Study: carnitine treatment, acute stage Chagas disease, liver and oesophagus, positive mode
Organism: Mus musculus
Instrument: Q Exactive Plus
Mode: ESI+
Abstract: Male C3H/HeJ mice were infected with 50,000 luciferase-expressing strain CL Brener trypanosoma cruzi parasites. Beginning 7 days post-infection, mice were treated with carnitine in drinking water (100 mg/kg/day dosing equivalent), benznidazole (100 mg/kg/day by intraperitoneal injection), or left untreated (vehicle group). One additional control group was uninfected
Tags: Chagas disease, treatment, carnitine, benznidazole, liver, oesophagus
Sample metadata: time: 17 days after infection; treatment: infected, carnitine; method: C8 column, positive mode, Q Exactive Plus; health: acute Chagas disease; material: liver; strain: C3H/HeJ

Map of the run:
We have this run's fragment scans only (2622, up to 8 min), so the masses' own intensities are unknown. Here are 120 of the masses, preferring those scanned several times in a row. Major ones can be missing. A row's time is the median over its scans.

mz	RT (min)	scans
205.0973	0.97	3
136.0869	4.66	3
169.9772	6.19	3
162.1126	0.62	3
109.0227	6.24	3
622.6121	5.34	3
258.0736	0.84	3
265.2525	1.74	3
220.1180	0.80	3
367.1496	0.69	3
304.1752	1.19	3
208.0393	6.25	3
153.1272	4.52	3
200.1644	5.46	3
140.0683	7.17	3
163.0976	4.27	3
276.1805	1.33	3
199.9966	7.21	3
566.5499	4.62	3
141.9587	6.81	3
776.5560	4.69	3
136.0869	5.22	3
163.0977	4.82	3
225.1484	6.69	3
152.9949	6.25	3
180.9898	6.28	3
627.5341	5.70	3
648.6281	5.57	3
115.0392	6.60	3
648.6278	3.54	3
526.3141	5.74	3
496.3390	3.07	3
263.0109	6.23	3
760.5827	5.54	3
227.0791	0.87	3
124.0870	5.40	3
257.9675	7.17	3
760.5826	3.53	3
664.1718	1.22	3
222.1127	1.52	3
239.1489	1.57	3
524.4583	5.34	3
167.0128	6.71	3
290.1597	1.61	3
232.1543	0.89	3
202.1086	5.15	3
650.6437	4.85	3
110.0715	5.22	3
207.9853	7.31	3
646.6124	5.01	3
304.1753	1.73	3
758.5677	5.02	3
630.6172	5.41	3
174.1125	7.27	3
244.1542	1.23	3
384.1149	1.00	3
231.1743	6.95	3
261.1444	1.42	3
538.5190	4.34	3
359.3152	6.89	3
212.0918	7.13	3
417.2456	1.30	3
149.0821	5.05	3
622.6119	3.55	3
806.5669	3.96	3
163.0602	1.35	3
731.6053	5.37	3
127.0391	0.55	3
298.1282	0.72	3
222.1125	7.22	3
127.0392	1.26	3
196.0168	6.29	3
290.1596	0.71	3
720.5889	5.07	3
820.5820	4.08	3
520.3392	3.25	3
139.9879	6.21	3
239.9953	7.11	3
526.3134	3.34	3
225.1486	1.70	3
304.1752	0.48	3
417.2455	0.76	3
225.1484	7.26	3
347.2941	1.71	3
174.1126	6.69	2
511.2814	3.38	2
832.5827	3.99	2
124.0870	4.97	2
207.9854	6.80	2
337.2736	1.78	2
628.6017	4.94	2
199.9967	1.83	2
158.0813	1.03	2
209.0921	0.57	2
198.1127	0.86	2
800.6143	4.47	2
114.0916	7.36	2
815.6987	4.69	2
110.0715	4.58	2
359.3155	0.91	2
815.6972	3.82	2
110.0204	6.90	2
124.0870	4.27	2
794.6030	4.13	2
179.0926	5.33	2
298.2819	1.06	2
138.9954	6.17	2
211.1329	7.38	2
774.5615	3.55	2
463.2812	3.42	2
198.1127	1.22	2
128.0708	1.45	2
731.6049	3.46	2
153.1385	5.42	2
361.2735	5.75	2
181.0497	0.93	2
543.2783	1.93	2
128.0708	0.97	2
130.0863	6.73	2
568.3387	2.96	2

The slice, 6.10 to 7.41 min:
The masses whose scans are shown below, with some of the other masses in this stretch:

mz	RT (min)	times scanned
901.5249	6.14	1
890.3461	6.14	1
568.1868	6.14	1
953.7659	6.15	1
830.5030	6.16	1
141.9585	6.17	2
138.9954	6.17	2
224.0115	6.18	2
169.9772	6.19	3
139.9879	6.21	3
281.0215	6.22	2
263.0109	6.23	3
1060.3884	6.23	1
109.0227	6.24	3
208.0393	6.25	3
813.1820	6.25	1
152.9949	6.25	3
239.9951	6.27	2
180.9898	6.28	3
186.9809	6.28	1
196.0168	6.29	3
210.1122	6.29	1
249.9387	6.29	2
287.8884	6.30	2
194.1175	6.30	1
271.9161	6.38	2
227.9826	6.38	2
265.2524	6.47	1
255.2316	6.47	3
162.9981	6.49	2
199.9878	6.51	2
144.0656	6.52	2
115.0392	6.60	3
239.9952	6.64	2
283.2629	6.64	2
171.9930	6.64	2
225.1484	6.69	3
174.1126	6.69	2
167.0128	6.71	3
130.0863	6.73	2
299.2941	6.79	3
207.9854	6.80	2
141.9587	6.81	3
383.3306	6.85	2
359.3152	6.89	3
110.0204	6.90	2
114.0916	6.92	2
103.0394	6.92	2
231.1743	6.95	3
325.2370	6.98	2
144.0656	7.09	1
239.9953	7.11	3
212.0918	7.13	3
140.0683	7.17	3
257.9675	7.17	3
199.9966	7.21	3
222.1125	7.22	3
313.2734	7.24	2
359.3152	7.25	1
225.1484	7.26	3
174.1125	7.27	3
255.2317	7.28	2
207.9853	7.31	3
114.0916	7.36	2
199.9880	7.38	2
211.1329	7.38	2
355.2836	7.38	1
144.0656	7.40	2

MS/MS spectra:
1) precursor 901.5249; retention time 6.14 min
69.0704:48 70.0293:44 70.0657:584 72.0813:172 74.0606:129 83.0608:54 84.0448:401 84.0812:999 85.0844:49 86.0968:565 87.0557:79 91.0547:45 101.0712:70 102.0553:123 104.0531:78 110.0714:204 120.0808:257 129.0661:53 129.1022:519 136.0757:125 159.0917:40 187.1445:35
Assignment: By mass alone: 129.0661 C5H9N2O2+, 120.0808 C8H10N+, 110.0714 C5H8N3+, 102.0553 C4H8NO2+, 101.0712 C4H9N2O+, 87.0557 C3H7N2O+, 86.0968 C5H12N+, 84.0812 C5H10N+, 84.0448 C4H6NO+, 83.0608 C4H7N2+, 74.0606 C3H8NO+, 72.0813 C4H10N+, 70.0657 C4H8N+. Commonly read as 120.0808 (phenylalanine immonium), 110.0714 (histidine immonium), 86.0968 (leucine or isoleucine immonium), though other structures fit.

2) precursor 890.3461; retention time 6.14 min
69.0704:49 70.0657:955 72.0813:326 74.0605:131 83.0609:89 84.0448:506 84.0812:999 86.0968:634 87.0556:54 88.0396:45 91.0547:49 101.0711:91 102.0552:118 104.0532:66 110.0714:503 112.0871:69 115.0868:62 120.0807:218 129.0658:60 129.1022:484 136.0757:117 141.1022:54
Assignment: By mass alone: 129.0658 C5H9N2O2+, 120.0807 C8H10N+, 115.0868 C5H11N2O+, 112.0871 C5H10N3+, 110.0714 C5H8N3+, 102.0552 C4H8NO2+, 101.0711 C4H9N2O+, 87.0556 C3H7N2O+, 86.0968 C5H12N+, 84.0812 C5H10N+, 84.0448 C4H6NO+, 83.0609 C4H7N2+, 74.0605 C3H8NO+, 72.0813 C4H10N+, 70.0657 C4H8N+. Commonly read as 120.0807 (phenylalanine immonium), 110.0714 (histidine immonium), 86.0968 (leucine or isoleucine immonium), though other structures fit.

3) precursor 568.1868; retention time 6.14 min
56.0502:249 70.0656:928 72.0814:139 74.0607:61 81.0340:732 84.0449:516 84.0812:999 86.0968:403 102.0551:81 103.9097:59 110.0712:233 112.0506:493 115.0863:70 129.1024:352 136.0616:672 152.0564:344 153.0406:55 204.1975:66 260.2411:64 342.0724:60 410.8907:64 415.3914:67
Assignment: By mass alone: 129.1024 C6H13N2O+, 115.0863 C5H11N2O+, 112.0506 C4H6N3O+, 110.0712 C5H8N3+, 102.0551 C4H8NO2+, 86.0968 C5H12N+, 84.0812 C5H10N+, 84.0449 C4H6NO+, 81.0340 C5H5O+, 74.0607 C3H8NO+, 72.0814 C4H10N+, 70.0656 C4H8N+, 56.0502 C3H6N+. Commonly read as 110.0712 (histidine immonium), 86.0968 (leucine or isoleucine immonium), 84.0812 (lysine or pipecolate immonium), though other structures fit.

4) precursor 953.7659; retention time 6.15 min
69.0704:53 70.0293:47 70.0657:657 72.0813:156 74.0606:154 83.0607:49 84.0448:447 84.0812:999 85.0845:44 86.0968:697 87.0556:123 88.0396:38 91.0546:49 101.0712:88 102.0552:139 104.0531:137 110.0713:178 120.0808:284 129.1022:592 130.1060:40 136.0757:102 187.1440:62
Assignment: By mass alone: 120.0808 C8H10N+, 110.0713 C5H8N3+, 102.0552 C4H8NO2+, 101.0712 C4H9N2O+, 87.0556 C3H7N2O+, 86.0968 C5H12N+, 84.0812 C5H10N+, 84.0448 C4H6NO+, 74.0606 C3H8NO+, 72.0813 C4H10N+, 70.0657 C4H8N+, 69.0704 C5H9+. Commonly read as 120.0808 (phenylalanine immonium), 110.0713 (histidine immonium), 86.0968 (leucine or isoleucine immonium), though other structures fit.

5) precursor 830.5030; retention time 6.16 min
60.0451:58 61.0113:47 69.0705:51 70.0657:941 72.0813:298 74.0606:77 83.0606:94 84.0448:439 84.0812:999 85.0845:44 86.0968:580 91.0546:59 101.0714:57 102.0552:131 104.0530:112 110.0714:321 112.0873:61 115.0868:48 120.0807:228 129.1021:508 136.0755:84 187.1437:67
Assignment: By mass alone: 120.0807 C8H10N+, 110.0714 C5H8N3+, 102.0552 C4H8NO2+, 101.0714 C4H9N2O+, 91.0546 C7H7+, 86.0968 C5H12N+, 84.0812 C5H10N+, 84.0448 C4H6NO+, 83.0606 C4H7N2+, 74.0606 C3H8NO+, 72.0813 C4H10N+, 70.0657 C4H8N+, 69.0705 C5H9+, 60.0451 C2H6NO+. Commonly read as 120.0807 (phenylalanine immonium), 110.0714 (histidine immonium), 86.0968 (leucine or isoleucine immonium), though other structures fit.

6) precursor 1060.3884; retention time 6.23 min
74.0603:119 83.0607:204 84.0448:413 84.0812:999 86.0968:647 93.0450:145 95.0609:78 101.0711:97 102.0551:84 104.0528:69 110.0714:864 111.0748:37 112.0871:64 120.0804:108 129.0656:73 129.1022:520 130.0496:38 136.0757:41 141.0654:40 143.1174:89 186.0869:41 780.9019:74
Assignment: By mass alone: 129.0656 C5H9N2O2+, 120.0804 C8H10N+, 112.0871 C5H10N3+, 110.0714 C5H8N3+, 102.0551 C4H8NO2+, 101.0711 C4H9N2O+, 95.0609 C5H7N2+, 93.0450 C5H5N2+, 86.0968 C5H12N+, 84.0812 C5H10N+, 84.0448 C4H6NO+, 83.0607 C4H7N2+, 74.0603 C3H8NO+. Commonly read as 110.0714 (histidine immonium), 86.0968 (leucine or isoleucine immonium), 84.0812 (lysine or pipecolate immonium), though other structures fit.

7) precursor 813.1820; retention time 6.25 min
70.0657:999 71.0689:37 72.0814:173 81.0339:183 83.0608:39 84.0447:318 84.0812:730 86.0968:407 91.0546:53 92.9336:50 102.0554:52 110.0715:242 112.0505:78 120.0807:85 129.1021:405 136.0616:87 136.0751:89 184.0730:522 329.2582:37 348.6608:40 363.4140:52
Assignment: By mass alone: 120.0807 C8H10N+, 112.0505 C4H6N3O+, 110.0715 C5H8N3+, 102.0554 C4H8NO2+, 91.0546 C7H7+, 86.0968 C5H12N+, 84.0812 C5H10N+, 84.0447 C4H6NO+, 81.0339 C5H5O+, 72.0814 C4H10N+, 70.0657 C4H8N+. Commonly read as 110.0715 (histidine immonium), 84.0812 (lysine or pipecolate immonium), 84.0447 (glutamate or glutamine fragment), though other structures fit.

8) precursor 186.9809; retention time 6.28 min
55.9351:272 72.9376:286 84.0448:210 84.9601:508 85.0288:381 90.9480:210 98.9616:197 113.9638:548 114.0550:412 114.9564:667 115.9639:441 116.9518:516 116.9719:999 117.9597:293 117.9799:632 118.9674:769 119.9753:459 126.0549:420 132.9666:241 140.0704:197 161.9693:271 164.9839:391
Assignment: Likely inorganic or metal-containing ion. Confidence 0.65.

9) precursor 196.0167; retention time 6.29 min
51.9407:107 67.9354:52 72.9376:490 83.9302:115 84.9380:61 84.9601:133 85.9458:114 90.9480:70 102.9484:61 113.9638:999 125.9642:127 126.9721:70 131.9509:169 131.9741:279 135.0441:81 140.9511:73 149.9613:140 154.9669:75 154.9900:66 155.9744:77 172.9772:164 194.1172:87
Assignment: Likely inorganic or metal-containing ion. Confidence 0.80.

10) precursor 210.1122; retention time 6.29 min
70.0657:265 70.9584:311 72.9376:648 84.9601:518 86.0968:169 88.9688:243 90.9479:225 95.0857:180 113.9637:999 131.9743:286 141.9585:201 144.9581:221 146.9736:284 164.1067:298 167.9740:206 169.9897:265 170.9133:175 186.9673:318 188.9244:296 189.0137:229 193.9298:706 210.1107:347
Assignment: Ion formula probably C11H16NO3+. Much of the strong signal is not assigned to this ion.

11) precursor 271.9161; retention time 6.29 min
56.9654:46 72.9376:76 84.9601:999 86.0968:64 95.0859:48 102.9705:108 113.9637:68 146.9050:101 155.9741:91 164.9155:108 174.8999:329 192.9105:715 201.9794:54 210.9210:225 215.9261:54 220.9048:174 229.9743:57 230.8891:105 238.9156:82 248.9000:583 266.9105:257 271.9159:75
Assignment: Likely inorganic or metal-containing ion. Confidence 0.80.

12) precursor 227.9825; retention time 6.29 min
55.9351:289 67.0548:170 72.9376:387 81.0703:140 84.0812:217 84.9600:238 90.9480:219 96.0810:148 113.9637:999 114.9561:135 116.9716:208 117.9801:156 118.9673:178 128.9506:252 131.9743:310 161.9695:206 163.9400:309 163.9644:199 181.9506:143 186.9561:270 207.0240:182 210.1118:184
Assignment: Probably not a sample metabolite as such: iron adduct ion, FeC6H8N2O4+. Confidence 0.73.

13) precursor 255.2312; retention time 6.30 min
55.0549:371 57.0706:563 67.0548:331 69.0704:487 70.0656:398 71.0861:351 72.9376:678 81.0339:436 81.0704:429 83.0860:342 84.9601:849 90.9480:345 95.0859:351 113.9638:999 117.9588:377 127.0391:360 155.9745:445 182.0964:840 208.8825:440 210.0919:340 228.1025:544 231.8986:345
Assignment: By mass alone: 95.0859 C7H11+, 83.0860 C6H11+, 81.0704 C6H9+, 71.0861 C5H11+, 69.0704 C5H9+, 67.0548 C5H7+, 57.0706 C4H9+, 55.0549 C4H7+.

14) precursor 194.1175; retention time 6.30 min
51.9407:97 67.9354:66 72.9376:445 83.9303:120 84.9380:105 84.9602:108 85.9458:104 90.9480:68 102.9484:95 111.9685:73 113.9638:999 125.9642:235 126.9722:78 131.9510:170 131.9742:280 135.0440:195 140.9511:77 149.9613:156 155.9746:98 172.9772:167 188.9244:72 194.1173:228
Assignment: Ion formula probably C11H16NO2+. Much of the strong signal is not assigned to this ion.

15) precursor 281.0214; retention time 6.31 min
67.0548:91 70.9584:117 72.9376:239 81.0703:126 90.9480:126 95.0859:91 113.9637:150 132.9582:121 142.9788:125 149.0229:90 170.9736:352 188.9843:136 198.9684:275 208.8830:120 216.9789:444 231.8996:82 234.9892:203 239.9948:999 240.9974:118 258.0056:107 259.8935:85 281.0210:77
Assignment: Likely inorganic or metal-containing ion. Confidence 0.80.

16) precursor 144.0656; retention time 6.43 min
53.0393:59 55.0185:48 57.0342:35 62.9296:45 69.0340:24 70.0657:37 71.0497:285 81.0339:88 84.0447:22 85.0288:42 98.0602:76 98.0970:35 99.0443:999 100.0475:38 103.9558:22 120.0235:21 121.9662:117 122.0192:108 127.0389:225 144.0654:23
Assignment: Ion formula C6H10NO3+; adduct and structure open. Confidence 1.00.
Peak formulas, by exact mass: 53.0393 C4H5+ (C2H5NO3 lost); 55.0185 C3H3O+ (C3H7NO2 lost); 71.0497 C4H7O+ (C2H3NO2 lost); 81.0339 C5H5O+ (CH5NO2 lost); 85.0288 C4H5O2+ (C2H5NO lost); 99.0443 C5H7O2+ (CH3NO lost); 127.0389 C6H7O3+ (NH3 lost); 144.0654 C6H10NO3+ precursor
Candidates for C6H6O3 [M+NH4]+, with the chance of each: 3-hydroxy-5-methylfuran-2-carbaldehyde, Cc1cc(O)c(C=O)o1 (0.08); 2-methyl-5-methylenefuran-3,4-dione, C=C1OC(C)C(=O)C1=O (0.07); not listed (0.85)

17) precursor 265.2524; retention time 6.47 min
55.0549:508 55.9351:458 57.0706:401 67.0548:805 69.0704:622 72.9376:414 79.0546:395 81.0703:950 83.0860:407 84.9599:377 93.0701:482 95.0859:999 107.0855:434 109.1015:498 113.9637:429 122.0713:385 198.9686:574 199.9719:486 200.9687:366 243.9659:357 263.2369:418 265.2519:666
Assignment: Ion formula C18H33O+; adduct and structure open. Confidence 1.00.
Peak formulas, by exact mass: 55.0549 C4H7+; 57.0706 C4H9+; 67.0548 C5H7+; 69.0704 C5H9+; 79.0546 C6H7+; 81.0703 C6H9+; 83.0860 C6H11+; 93.0701 C7H9+; 95.0859 C7H11+; 107.0855 C8H11+; 109.1015 C8H13+; 265.2519 C18H33O+ precursor

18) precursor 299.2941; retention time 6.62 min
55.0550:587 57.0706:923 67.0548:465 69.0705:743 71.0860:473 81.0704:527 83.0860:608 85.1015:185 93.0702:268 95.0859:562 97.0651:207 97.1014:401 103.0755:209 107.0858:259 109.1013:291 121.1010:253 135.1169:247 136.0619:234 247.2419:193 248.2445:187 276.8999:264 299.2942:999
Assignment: Likely formula C19H38O2 ([M+H]+, ion C19H39O2+). Confidence 0.98. Class: Fatty Acyls.
Peak formulas, by exact mass: 55.0550 C4H7+; 57.0706 C4H9+; 67.0548 C5H7+; 69.0705 C5H9+; 71.0860 C5H11+; 81.0704 C6H9+; 83.0860 C6H11+; 85.1015 C6H13+; 93.0702 C7H9+; 95.0859 C7H11+; 97.0651 C6H9O+; 97.1014 C7H13+; 103.0755 C5H11O2+; 107.0858 C8H11+; 109.1013 C8H13+; 121.1010 C9H13+; 135.1169 C10H15+; 247.2419 C18H31+; 299.2942 C19H39O2+ precursor

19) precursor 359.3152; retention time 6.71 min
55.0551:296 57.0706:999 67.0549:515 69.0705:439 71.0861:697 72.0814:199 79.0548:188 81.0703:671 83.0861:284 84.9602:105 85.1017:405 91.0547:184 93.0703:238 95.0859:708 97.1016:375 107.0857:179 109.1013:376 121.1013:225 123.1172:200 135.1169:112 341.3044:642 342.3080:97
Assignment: Lipid MG 18:0 (C21H42O4, [M+H]+); chains and positions are not fixed. Confidence 0.91.
Peak formulas, by exact mass: 55.0551 C4H7+; 57.0706 C4H9+; 67.0549 C5H7+; 69.0705 C5H9+; 71.0861 C5H11+; 79.0548 C6H7+; 81.0703 C6H9+; 83.0861 C6H11+; 85.1017 C6H13+; 91.0547 C7H7+; 93.0703 C7H9+; 95.0859 C7H11+; 97.1016 C7H13+; 107.0857 C8H11+; 109.1013 C8H13+; 121.1013 C9H13+; 123.1172 C9H15+; 135.1169 C10H15+; 341.3044 C21H41O3+ (H2O lost)

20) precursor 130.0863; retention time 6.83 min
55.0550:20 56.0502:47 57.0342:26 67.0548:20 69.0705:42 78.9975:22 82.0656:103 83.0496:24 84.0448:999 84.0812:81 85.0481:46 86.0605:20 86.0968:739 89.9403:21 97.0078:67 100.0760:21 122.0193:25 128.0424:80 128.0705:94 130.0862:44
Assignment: Ion formula C6H12NO2+; adduct and structure open. Confidence 0.99.
Peak formulas, by exact mass: 56.0502 C3H6N+ (C3H6O2 lost); 69.0705 C5H9+ (CH3NO2 lost); 82.0656 C5H8N+ (CH4O2 lost); 84.0448 C4H6NO+ (C2H6O lost); 84.0812 C5H10N+ (CH2O2 lost); 86.0968 C5H12N+ (CO2 lost); 130.0862 C6H12NO2+ precursor

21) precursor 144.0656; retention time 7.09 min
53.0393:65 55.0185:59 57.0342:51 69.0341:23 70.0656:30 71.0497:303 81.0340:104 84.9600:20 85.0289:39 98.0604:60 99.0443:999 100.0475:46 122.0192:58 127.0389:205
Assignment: Ion formula C6H10NO3+; adduct and structure open. Confidence 1.00.
Peak formulas, by exact mass: 53.0393 C4H5+ (C2H5NO3 lost); 55.0185 C3H3O+ (C3H7NO2 lost); 57.0342 C3H5O+ (C3H5NO2 lost); 71.0497 C4H7O+ (C2H3NO2 lost); 81.0340 C5H5O+ (CH5NO2 lost); 99.0443 C5H7O2+ (CH3NO lost); 127.0389 C6H7O3+ (NH3 lost)
Candidates for C6H6O3 [M+NH4]+, with the chance of each: 3-hydroxy-5-methylfuran-2-carbaldehyde, Cc1cc(O)c(C=O)o1 (0.08); 2-methyl-5-methylenefuran-3,4-dione, C=C1OC(C)C(=O)C1=O (0.07); not listed (0.85)

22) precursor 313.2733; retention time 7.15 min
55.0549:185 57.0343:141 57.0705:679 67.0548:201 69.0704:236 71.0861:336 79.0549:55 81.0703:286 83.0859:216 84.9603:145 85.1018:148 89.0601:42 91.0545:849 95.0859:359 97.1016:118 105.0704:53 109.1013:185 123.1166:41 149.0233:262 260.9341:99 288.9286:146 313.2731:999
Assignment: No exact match. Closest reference: MG 22:0 ([M+H-H2O]+ 397.3676), shifted by -84.0939 (-C6H12). Ion formula C19H37O3+. The formula is firmer than the structure.
Peak formulas, by exact mass: 55.0549 C4H7+; 57.0343 C3H5O+; 57.0705 C4H9+; 67.0548 C5H7+; 69.0704 C5H9+; 71.0861 C5H11+; 79.0549 C6H7+; 81.0703 C6H9+; 83.0859 C6H11+; 85.1018 C6H13+; 91.0545 C7H7+; 95.0859 C7H11+; 97.1016 C7H13+; 105.0704 C8H9+; 109.1013 C8H13+; 123.1166 C9H15+; 313.2731 C19H37O3+ precursor

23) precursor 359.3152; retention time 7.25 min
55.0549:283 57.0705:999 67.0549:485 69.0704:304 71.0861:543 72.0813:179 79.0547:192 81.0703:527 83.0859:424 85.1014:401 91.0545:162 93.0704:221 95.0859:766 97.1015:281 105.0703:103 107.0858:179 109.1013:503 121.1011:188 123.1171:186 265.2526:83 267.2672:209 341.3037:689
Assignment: Likely formula C21H42O4 ([M+H]+, ion C21H43O4+). Confidence 0.96. Class: Glycerolipids.
Peak formulas, by exact mass: 55.0549 C4H7+; 57.0705 C4H9+; 67.0549 C5H7+; 69.0704 C5H9+; 71.0861 C5H11+; 79.0547 C6H7+; 81.0703 C6H9+; 83.0859 C6H11+; 85.1014 C6H13+; 91.0545 C7H7+; 93.0704 C7H9+; 95.0859 C7H11+; 97.1015 C7H13+; 105.0703 C8H9+; 107.0858 C8H11+; 109.1013 C8H13+; 121.1011 C9H13+; 123.1171 C9H15+; 265.2526 C18H33O+

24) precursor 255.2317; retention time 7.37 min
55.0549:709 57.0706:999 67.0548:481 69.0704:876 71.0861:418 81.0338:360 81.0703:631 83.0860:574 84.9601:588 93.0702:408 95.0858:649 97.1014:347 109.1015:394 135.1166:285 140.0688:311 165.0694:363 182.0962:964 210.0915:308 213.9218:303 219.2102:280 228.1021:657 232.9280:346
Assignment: Ion formula C16H31O2+; adduct and structure open. Confidence 1.00. Class: Fatty Acyls.
Peak formulas, by exact mass: 55.0549 C4H7+; 57.0706 C4H9+; 67.0548 C5H7+; 69.0704 C5H9+; 71.0861 C5H11+; 81.0338 C5H5O+; 81.0703 C6H9+; 83.0860 C6H11+; 93.0702 C7H9+; 95.0858 C7H11+; 97.1014 C7H13+; 109.1015 C8H13+; 135.1166 C10H15+; 219.2102 C16H27+ (2 H2O lost)

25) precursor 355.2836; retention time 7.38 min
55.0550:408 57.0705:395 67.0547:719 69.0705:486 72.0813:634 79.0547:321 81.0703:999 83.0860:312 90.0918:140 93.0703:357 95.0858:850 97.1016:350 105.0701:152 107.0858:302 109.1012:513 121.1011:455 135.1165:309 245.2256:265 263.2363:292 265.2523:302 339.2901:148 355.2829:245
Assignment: Likely formula C21H38O4 ([M+H]+, ion C21H39O4+). Confidence 0.92. Class: Fatty Acyls.
Peak formulas, by exact mass: 55.0550 C4H7+; 57.0705 C4H9+; 67.0547 C5H7+; 69.0705 C5H9+; 79.0547 C6H7+; 81.0703 C6H9+; 83.0860 C6H11+; 93.0703 C7H9+; 95.0858 C7H11+; 97.1016 C7H13+; 105.0701 C8H9+; 107.0858 C8H11+; 109.1012 C8H13+; 121.1011 C9H13+; 135.1165 C10H15+; 245.2256 C18H29+; 263.2363 C18H31O+ (C3H8O3 lost); 265.2523 C18H33O+ (C3H6O3 lost); 355.2829 C21H39O4+ precursor

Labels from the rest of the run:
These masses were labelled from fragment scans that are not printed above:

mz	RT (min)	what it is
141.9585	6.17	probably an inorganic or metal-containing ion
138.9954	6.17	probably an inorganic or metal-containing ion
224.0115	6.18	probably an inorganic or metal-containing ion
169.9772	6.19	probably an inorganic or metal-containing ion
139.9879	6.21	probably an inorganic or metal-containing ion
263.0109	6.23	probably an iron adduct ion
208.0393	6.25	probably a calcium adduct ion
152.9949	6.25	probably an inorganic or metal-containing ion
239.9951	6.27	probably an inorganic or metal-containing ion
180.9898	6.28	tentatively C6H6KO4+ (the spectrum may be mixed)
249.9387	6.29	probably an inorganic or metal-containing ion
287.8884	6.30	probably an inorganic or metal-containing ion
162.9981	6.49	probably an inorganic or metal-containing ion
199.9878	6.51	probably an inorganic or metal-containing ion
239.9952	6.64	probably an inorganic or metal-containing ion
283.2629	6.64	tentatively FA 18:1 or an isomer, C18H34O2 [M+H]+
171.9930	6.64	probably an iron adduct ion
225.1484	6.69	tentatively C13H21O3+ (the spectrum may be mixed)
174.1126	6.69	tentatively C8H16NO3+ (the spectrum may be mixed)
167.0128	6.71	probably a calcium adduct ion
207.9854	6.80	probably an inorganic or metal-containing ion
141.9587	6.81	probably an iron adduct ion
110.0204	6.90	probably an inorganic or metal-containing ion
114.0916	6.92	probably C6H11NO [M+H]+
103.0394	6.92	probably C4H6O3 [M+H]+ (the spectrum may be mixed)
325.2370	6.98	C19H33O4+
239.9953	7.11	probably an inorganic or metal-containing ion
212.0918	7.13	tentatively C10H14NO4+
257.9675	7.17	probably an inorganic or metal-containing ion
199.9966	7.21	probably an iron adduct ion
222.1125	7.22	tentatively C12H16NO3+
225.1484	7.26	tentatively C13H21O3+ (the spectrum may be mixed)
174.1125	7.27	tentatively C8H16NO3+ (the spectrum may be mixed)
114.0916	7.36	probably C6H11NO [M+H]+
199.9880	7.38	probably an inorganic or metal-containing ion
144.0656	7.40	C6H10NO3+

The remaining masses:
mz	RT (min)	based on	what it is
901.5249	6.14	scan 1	unlabelled
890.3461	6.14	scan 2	unlabelled
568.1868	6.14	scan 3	unlabelled
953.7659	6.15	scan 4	unlabelled
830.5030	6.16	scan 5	unlabelled
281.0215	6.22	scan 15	probably an inorganic or metal-containing ion
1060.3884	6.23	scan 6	unlabelled
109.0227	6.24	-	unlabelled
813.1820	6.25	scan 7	unlabelled
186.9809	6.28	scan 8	probably an inorganic or metal-containing ion
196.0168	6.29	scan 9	probably an inorganic or metal-containing ion
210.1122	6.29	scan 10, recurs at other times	tentatively C11H16NO3+ (the spectrum may be mixed) (perhaps background, or a peak's tail)
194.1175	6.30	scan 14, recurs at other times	tentatively C11H16NO2+ (the spectrum may be mixed) (perhaps background, or a peak's tail)
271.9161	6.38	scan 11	probably an inorganic or metal-containing ion
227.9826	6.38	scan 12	probably an iron adduct ion
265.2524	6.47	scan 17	C18H33O+
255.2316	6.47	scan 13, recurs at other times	unlabelled (perhaps background, or a peak's tail)
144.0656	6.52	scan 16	C6H10NO3+
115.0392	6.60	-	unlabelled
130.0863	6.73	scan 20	C6H12NO2+
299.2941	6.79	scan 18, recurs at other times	probably C19H38O2 [M+H]+ (perhaps background, or a peak's tail)
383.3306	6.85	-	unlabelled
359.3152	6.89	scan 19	MG 18:0, C21H42O4 [M+H]+
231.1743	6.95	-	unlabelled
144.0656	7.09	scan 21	C6H10NO3+
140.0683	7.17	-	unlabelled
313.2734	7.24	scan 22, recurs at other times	C19H37O3+ (perhaps background, or a peak's tail)
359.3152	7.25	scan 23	probably C21H42O4 [M+H]+
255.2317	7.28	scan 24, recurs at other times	C16H31O2+ (perhaps background, or a peak's tail)
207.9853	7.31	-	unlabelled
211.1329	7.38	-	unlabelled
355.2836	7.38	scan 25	probably C21H38O4 [M+H]+